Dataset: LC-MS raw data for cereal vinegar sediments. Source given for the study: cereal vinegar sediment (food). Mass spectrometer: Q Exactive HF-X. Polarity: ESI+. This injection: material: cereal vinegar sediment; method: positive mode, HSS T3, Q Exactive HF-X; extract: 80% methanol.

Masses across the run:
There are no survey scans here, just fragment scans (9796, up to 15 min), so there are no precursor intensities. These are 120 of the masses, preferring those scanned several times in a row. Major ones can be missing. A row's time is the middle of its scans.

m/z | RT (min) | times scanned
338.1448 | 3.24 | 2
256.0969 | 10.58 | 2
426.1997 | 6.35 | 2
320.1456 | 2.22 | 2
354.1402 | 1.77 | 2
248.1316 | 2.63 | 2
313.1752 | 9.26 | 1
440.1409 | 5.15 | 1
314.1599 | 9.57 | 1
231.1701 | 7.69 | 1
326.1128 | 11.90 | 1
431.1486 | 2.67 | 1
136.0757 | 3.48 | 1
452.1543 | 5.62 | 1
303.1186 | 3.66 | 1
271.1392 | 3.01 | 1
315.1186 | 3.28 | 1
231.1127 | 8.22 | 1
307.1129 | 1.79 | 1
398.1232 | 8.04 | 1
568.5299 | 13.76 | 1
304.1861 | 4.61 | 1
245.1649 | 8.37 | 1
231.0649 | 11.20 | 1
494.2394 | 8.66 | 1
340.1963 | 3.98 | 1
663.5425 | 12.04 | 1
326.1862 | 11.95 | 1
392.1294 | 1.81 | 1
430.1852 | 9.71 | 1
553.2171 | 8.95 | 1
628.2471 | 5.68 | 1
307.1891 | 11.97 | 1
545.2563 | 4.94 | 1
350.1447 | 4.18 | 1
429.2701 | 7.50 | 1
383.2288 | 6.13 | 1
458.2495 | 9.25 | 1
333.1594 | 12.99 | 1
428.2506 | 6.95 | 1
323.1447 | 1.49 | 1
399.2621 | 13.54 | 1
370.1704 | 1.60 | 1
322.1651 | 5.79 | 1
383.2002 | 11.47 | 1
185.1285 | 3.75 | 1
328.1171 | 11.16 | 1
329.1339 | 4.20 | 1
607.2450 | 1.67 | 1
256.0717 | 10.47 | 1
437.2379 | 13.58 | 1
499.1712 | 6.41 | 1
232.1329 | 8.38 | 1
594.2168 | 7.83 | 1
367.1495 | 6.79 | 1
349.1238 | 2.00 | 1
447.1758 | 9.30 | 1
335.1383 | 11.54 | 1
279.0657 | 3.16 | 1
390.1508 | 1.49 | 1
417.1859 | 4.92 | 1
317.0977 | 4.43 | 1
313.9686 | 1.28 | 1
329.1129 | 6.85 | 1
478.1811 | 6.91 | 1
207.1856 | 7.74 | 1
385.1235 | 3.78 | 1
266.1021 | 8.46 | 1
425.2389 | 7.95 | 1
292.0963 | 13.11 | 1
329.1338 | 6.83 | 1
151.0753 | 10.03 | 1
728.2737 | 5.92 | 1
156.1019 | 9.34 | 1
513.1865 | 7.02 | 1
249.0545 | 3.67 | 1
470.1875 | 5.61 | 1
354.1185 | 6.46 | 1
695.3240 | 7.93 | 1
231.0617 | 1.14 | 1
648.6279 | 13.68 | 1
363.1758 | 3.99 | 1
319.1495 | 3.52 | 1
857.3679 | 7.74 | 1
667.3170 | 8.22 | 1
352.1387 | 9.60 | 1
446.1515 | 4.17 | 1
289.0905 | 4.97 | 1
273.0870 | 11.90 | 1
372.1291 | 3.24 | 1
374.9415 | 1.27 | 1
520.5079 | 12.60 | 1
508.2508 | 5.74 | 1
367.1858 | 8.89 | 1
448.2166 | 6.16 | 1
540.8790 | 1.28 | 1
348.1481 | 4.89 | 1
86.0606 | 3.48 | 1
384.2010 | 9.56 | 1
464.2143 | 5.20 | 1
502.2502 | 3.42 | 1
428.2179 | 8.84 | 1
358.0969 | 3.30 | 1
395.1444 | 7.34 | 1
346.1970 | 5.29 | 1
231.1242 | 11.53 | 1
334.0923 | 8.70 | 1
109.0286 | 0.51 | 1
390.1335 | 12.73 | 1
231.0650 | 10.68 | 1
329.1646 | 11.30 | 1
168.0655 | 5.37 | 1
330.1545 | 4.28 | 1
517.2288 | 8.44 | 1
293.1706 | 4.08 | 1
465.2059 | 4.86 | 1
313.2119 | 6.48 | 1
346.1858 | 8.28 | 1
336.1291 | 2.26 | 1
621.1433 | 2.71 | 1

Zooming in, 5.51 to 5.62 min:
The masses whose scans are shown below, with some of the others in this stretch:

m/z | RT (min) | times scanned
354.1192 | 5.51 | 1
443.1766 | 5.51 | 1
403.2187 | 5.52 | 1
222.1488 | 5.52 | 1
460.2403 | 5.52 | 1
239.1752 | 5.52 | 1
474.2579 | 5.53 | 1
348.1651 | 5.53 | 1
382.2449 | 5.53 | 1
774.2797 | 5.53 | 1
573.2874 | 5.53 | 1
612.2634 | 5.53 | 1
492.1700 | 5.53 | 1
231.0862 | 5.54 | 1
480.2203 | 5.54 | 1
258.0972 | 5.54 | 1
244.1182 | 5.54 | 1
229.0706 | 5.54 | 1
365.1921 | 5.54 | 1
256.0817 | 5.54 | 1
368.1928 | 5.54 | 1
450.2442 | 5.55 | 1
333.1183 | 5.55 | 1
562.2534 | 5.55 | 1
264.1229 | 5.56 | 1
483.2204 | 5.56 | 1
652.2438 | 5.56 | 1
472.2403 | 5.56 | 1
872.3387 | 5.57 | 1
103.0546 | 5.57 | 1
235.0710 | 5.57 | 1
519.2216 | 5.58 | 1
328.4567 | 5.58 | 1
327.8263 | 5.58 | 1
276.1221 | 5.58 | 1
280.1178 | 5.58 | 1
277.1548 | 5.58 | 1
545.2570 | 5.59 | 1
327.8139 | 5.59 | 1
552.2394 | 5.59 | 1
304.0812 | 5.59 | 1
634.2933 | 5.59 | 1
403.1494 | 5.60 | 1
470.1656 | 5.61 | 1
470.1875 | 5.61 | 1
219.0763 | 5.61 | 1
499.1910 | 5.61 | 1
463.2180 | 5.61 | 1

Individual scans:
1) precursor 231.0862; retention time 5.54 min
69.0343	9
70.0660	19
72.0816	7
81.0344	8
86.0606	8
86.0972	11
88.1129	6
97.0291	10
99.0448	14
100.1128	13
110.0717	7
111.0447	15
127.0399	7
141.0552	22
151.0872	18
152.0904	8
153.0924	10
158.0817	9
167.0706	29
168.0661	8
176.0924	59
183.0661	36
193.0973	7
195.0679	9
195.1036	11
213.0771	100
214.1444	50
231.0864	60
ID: Precursor loses H2O to 213.0771, CH2O2 + H2O to 167.0706, C5H8O4 to 99.0448. Low-mass fragments fit 168.0661 C8H10NO3+, 158.0817 C7H12NO3+, 151.0872 C8H11N2O+, 141.0552 C7H9O3+, 127.0399 C6H7O3+, 111.0447 C6H7O2+, 110.0717 C5H8N3+, 99.0448 C5H7O2+, 97.0291 C5H5O2+, 86.0606 C4H8NO+, 81.0344 C5H5O+, 72.0816 C4H10N+, 70.0660 C4H8N+, 69.0343 C4H5O+. Commonly read as 70.0660 (proline immonium), though other structures fit.

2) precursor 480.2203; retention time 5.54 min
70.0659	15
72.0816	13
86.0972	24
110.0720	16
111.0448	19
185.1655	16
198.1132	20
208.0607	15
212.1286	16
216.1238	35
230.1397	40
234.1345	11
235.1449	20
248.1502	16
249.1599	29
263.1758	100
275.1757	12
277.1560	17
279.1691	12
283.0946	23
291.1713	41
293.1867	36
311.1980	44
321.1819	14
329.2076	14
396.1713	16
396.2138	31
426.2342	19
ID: Low-mass fragments fit 111.0448 C6H7O2+, 110.0720 C5H8N3+, 86.0972 C5H12N+, 72.0816 C4H10N+, 70.0659 C4H8N+. Commonly read as 110.0720 (histidine immonium), 86.0972 (leucine or isoleucine immonium), 70.0659 (proline immonium), though other structures fit.

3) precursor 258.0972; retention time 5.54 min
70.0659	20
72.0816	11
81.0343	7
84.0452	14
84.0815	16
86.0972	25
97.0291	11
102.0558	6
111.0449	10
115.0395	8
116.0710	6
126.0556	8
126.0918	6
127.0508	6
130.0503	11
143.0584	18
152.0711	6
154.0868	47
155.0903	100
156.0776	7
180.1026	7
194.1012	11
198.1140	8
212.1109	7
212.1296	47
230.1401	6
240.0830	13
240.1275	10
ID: Ion C11H16NO6+, likely [M+H]+ of C11H15NO6; structure open.
Peak assignments:
70.0659 C4H8N+ (loss of C7H8O6)
72.0816 C4H10N+ (loss of C7H6O6)
81.0343 C5H5O+ (loss of C6H11NO5)
84.0452 C4H6NO+ (loss of C7H10O5)
84.0815 C5H10N+ (loss of C6H6O6)
86.0972 C5H12N+ (loss of C6H4O6)
97.0291 C5H5O2+ (loss of C6H11NO4)
102.0558 C4H8NO2+ (loss of C7H8O4)
111.0449 C6H7O2+ (loss of C5H9NO4)
115.0395 C5H7O3+ (loss of C6H9NO3)
116.0710 C5H10NO2+ (loss of C6H6O4)
126.0556 C6H8NO2+ (loss of C5H8O4)
126.0918 C7H12NO+ (loss of C4H4O5)
130.0503 C5H8NO3+ (loss of C6H8O3)
152.0711 C8H10NO2+ (loss of C3H6O4)
154.0868 C8H12NO2+ (loss of C3H4O4)
180.1026 C10H14NO2+ (loss of CH2O4)
Possible structures for C11H15NO6 [M+H]+ (probability):
O=C(O)CCC(NCc1ccc(CO)o1)C(=O)O (11%)
other (89%)

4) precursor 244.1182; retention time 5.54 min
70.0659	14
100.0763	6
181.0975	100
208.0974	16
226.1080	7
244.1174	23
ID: Best ion formula, uncertain: C11H18NO5+. This scan alone may not settle the call. Much of the strong signal is not assigned to this ion.

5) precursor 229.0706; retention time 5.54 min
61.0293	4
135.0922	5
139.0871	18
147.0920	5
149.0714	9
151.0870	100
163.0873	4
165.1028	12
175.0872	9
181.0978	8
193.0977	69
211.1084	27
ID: Best ion formula, uncertain: C10H13O6+. The call may need more than this one scan. Much of the strong signal is not assigned to this ion.

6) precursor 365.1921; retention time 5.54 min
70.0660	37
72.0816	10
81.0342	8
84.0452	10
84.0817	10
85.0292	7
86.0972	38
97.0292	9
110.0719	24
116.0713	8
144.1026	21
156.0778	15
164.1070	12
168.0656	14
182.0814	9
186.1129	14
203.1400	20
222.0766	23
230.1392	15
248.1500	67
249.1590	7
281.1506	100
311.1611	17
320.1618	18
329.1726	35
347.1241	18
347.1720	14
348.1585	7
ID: Formula candidates: C15H29N2O8+ 0.13. Precursor loses 2 H2O to 329.1726, 3 H2O to 311.1611, C6H10O5 to 203.1400. Low-mass fragments fit 156.0778 C6H10N3O2+, 144.1026 C7H14NO2+, 116.0713 C5H10NO2+, 110.0719 C5H8N3+, 97.0292 C5H5O2+, 86.0972 C5H12N+, 85.0292 C4H5O2+, 84.0817 C5H10N+, 84.0452 C4H6NO+, 81.0342 C5H5O+, 72.0816 C4H10N+, 70.0660 C4H8N+. Commonly read as 110.0719 (histidine immonium), 86.0972 (leucine or isoleucine immonium), 70.0660 (proline immonium), though other structures fit.

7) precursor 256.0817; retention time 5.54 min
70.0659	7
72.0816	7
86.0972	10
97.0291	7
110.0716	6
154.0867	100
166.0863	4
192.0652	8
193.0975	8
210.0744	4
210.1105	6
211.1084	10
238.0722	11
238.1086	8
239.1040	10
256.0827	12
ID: Best ion formula, uncertain: C11H14NO6+.
Peak assignments:
70.0659 C4H8N+ (loss of C7H6O6)
72.0816 C4H10N+ (loss of C7H4O6)
97.0291 C5H5O2+ (loss of C6H9NO4)
154.0867 C8H12NO2+ (loss of C3H2O4)
166.0863 C9H12NO2+ (loss of C2H2O4)
238.0722 C11H12NO5+ (loss of H2O)
256.0827 precursor

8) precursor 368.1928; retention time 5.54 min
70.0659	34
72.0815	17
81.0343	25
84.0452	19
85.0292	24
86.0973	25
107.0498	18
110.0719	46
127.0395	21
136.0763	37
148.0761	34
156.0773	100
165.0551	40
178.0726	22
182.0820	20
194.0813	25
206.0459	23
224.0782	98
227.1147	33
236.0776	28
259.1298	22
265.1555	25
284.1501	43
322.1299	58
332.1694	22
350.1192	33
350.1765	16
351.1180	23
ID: Formula candidates: C16H26N5O5+ 0.18. Low-mass fragments fit 156.0773 C6H10N3O2+, 136.0763 C8H10NO+, 127.0395 C6H7O3+, 110.0719 C5H8N3+, 107.0498 C7H7O+, 86.0973 C5H12N+, 85.0292 C4H5O2+, 84.0452 C4H6NO+, 81.0343 C5H5O+, 72.0815 C4H10N+, 70.0659 C4H8N+. Commonly read as 136.0763 (tyrosine immonium), 110.0719 (histidine immonium), 86.0973 (leucine or isoleucine immonium), though other structures fit.

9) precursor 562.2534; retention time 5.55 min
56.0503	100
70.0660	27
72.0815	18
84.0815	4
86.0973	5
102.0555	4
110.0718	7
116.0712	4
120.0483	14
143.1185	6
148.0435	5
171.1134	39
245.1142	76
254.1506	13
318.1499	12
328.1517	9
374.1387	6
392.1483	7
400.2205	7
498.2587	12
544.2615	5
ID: Ion C23H40N5O9S+, likely [M+H]+ of C23H39N5O9S; structure open.
Peak assignments:
56.0503 C3H6N+
70.0660 C4H8N+
72.0815 C4H10N+
84.0815 C5H10N+
86.0973 C5H12N+
102.0555 C4H8NO2+
110.0718 C5H8N3+
116.0712 C5H10NO2+
120.0483 C4H10NOS+
143.1185 C7H15N2O+
148.0435 C5H10NO2S+
171.1134 C8H15N2O2+
245.1142 C10H17N2O5+
254.1506 C12H20N3O3+
328.1517 C14H22N3O6+
374.1387 C15H24N3O6S+ (loss of C8H16N2O3)
400.2205 C17H30N5O6+ (loss of C6H10O3S)
498.2587 C22H36N5O8+ (loss of CH4OS)

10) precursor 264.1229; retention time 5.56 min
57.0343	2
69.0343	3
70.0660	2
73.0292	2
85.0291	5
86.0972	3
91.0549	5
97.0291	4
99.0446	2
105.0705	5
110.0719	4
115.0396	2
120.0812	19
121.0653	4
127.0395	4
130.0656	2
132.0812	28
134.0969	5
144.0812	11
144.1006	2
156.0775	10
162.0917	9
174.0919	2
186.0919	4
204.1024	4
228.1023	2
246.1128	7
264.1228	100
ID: The ion is C14H18NO4+.
Peak assignments:
57.0343 C3H5O+
69.0343 C4H5O+ (loss of C10H13NO3)
70.0660 C4H8N+ (loss of C10H10O4)
73.0292 C3H5O2+ (loss of C11H13NO2)
85.0291 C4H5O2+ (loss of C10H13NO2)
86.0972 C5H12N+ (loss of C9H6O4)
91.0549 C7H7+ (loss of C7H11NO4)
97.0291 C5H5O2+ (loss of C9H13NO2)
99.0446 C5H7O2+ (loss of C9H11NO2)
105.0705 C8H9+ (loss of C6H9NO4)
115.0396 C5H7O3+ (loss of C9H11NO)
120.0812 C8H10N+ (loss of C6H8O4)
121.0653 C8H9O+ (loss of C6H9NO3)
127.0395 C6H7O3+ (loss of C8H11NO)
130.0656 C9H8N+ (loss of C5H10O4)
132.0812 C9H10N+ (loss of C5H8O4)
134.0969 C9H12N+ (loss of C5H6O4)
144.0812 C10H10N+ (loss of C4H8O4)
162.0917 C10H12NO+ (loss of C4H6O3)
174.0919 C11H12NO+ (loss of C3H6O3)
186.0919 C12H12NO+ (loss of C2H6O3)
204.1024 C12H14NO2+ (loss of C2H4O2)
228.1023 C14H14NO2+ (loss of 2 H2O)
246.1128 C14H16NO3+ (loss of H2O)
264.1228 precursor

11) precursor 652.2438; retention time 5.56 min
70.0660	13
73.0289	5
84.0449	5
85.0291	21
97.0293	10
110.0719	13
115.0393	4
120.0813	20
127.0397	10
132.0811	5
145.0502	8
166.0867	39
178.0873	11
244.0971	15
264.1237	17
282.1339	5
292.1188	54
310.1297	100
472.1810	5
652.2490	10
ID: Ion C27H42NO17+, likely [M+H]+ of C27H41NO17; structure open.
Peak assignments:
70.0660 C4H8N+
73.0289 C3H5O2+
84.0449 C4H6NO+
85.0291 C4H5O2+
97.0293 C5H5O2+
115.0393 C5H7O3+
120.0813 C8H10N+
127.0397 C6H7O3+
132.0811 C9H10N+
145.0502 C6H9O4+
166.0867 C9H12NO2+
178.0873 C10H12NO2+
244.0971 C14H14NO3+
264.1237 C14H18NO4+
282.1339 C14H20NO5+
292.1188 C15H18NO5+
310.1297 C15H20NO6+
652.2490 precursor

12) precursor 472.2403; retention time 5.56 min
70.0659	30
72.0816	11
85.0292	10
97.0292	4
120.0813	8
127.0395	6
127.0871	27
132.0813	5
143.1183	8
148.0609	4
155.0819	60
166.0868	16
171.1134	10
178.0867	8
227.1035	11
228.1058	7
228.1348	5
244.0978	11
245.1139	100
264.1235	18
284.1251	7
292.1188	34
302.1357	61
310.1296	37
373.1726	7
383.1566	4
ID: Ion C20H34N5O8+, likely [M+H]+ of C20H33N5O8; structure open.
Peak assignments:
70.0659 C4H8N+
72.0816 C4H10N+
85.0292 C4H5O2+
97.0292 C5H5O2+
120.0813 C8H10N+
127.0395 C6H7O3+
127.0871 C6H11N2O+
132.0813 C9H10N+
143.1183 C7H15N2O+
148.0609 C5H10NO4+
155.0819 C7H11N2O2+
166.0868 C9H12NO2+
171.1134 C8H15N2O2+
178.0867 C10H12NO2+
227.1035 C10H15N2O4+
228.1348 C10H18N3O3+
244.0978 C14H14NO3+
245.1139 C10H17N2O5+
264.1235 C14H18NO4+
284.1251 C12H18N3O5+ (loss of C8H16N2O3)
292.1188 C15H18NO5+ (loss of C5H16N4O3)
302.1357 C12H20N3O6+ (loss of C8H14N2O2)
310.1296 C15H20NO6+ (loss of C5H14N4O2)
373.1726 C15H25N4O7+ (loss of C5H9NO)
383.1566 C16H23N4O7+ (loss of C4H11NO)
Possible structures for C20H33N5O8 [M+H]+ (probability):
CC(NC(=O)C(N)C(C)C)C(=O)NCC(=O)N1CCCC1C(=O)NC(CCC(=O)O)C(=O)O (in silico) (10%)
other (90%)

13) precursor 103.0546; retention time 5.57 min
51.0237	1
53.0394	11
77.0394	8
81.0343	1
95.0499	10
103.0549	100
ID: The ion is C8H7+.
Peak assignments:
51.0237 C4H3+ (loss of C4H4)
53.0394 C4H5+ (loss of C4H2)
77.0394 C6H5+ (loss of C2H2)
103.0549 precursor

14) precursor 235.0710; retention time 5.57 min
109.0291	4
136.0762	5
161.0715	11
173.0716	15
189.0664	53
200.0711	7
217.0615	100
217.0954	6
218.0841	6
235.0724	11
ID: Ion C11H11N2O4+, likely [M+H]+ of C11H10N2O4; structure open.
Peak assignments:
109.0291 C6H5O2+ (loss of C5H6N2O2)
136.0762 C8H10NO+ (loss of C3HNO3)
161.0715 C9H9N2O+ (loss of C2H2O3)
173.0716 C10H9N2O+ (loss of CH2O3)
189.0664 C10H9N2O2+ (loss of CH2O2)
217.0615 C11H9N2O3+ (loss of H2O)
235.0724 precursor

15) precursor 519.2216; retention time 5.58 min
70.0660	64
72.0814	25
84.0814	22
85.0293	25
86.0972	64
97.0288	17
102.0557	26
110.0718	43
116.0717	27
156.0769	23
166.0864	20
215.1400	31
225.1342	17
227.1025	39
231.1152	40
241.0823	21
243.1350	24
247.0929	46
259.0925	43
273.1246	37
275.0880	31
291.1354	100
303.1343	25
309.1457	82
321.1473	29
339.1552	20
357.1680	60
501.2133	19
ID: Precursor loses H2O to 501.2133. Low-mass fragments fit 156.0769 C6H10N3O2+, 116.0717 C5H10NO2+, 110.0718 C5H8N3+, 102.0557 C4H8NO2+, 97.0288 C5H5O2+, 86.0972 C5H12N+, 85.0293 C4H5O2+, 84.0814 C5H10N+, 72.0814 C4H10N+, 70.0660 C4H8N+. Commonly read as 110.0718 (histidine immonium), 86.0972 (leucine or isoleucine immonium), 84.0814 (lysine or pipecolate immonium), though other structures fit.

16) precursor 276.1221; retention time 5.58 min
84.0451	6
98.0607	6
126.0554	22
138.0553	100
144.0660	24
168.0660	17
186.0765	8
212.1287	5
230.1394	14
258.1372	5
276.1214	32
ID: Formula candidates: C15H18NO4+ 0.86. Top candidate: [M+H]+ of C15H17NO4. If C15H18NO4+: assigned product ions: 186.0765 C8H12NO4+, 168.0660 C8H10NO3+, 144.0660 C6H10NO3+, 138.0553 C7H8NO2+, 126.0554 C6H8NO2+, 98.0607 C5H8NO+, 84.0451 C4H6NO+.

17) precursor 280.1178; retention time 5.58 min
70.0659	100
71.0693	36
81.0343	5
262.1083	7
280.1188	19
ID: The ion is C14H18NO5+. Likely class: Carboxylic acids and derivatives.
Peak assignments:
70.0659 C4H8N+
81.0343 C5H5O+ (loss of C9H13NO4)
262.1083 C14H16NO4+ (loss of H2O)
280.1188 precursor

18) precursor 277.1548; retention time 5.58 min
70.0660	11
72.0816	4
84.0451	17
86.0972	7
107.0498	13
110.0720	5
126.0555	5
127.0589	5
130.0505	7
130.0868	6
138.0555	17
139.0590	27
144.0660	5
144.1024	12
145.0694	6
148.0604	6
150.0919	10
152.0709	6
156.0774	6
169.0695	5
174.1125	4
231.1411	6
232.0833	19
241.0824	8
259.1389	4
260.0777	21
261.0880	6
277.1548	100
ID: Best ion formula, uncertain: C15H21N2O3+. This scan alone may not settle the call.
Peak assignments:
70.0660 C4H8N+
72.0816 C4H10N+
84.0451 C4H6NO+ (loss of C11H15NO2)
86.0972 C5H12N+ (loss of C10H9NO3)
107.0498 C7H7O+ (loss of C8H14N2O2)
126.0555 C6H8NO2+ (loss of C9H13NO)
130.0505 C5H8NO3+ (loss of C10H13N)
130.0868 C6H12NO2+ (loss of C9H9NO)
138.0555 C7H8NO2+ (loss of C8H13NO)
144.0660 C6H10NO3+ (loss of C9H11N)
144.1024 C7H14NO2+ (loss of C8H7NO)
150.0919 C9H12NO+ (loss of C6H9NO2)
152.0709 C8H10NO2+ (loss of C7H11NO)
174.1125 C8H16NO3+ (loss of C7H5N)
277.1548 precursor

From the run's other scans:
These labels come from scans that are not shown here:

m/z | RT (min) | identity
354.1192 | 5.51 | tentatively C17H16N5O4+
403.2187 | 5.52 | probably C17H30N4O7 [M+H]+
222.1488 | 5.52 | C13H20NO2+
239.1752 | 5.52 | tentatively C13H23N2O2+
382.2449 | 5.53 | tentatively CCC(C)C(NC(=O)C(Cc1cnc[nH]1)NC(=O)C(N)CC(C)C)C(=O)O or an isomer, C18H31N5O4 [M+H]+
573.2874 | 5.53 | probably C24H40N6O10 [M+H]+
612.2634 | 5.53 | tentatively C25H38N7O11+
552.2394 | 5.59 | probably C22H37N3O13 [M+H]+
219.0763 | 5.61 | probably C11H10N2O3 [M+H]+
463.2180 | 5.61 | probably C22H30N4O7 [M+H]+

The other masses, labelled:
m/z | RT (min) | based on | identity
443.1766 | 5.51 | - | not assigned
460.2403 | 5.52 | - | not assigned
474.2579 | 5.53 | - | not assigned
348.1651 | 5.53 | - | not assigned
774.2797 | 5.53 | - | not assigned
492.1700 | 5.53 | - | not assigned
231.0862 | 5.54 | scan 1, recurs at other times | not assigned (perhaps background, or a peak's tail)
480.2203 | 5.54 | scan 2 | not assigned
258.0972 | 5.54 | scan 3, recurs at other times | probably C11H15NO6 [M+H]+ (perhaps background, or a peak's tail)
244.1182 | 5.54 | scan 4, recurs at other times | tentatively C11H18NO5+ (the spectrum may be mixed) (perhaps background, or a peak's tail)
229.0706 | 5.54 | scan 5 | tentatively C10H13O6+ (the spectrum may be mixed)
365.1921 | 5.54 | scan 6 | not assigned
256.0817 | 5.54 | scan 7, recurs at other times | tentatively C11H14NO6+ (perhaps background, or a peak's tail)
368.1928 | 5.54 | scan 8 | not assigned
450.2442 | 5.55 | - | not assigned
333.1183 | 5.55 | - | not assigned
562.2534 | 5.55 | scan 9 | probably C23H39N5O9S [M+H]+
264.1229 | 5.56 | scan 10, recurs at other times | C14H18NO4+ (perhaps background, or a peak's tail)
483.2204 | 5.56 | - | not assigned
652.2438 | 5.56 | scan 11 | probably C27H41NO17 [M+H]+
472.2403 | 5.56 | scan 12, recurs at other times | probably C20H33N5O8 [M+H]+ (perhaps background, or a peak's tail)
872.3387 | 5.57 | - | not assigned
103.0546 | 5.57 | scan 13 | C8H7+
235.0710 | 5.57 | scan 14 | probably C11H10N2O4 [M+H]+
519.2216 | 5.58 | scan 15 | not assigned
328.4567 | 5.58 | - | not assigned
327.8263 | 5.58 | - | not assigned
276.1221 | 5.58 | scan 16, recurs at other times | not assigned (perhaps background, or a peak's tail)
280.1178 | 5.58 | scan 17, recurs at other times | C14H18NO5+ (perhaps background, or a peak's tail)
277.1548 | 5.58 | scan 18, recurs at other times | tentatively C15H21N2O3+ (perhaps background, or a peak's tail)
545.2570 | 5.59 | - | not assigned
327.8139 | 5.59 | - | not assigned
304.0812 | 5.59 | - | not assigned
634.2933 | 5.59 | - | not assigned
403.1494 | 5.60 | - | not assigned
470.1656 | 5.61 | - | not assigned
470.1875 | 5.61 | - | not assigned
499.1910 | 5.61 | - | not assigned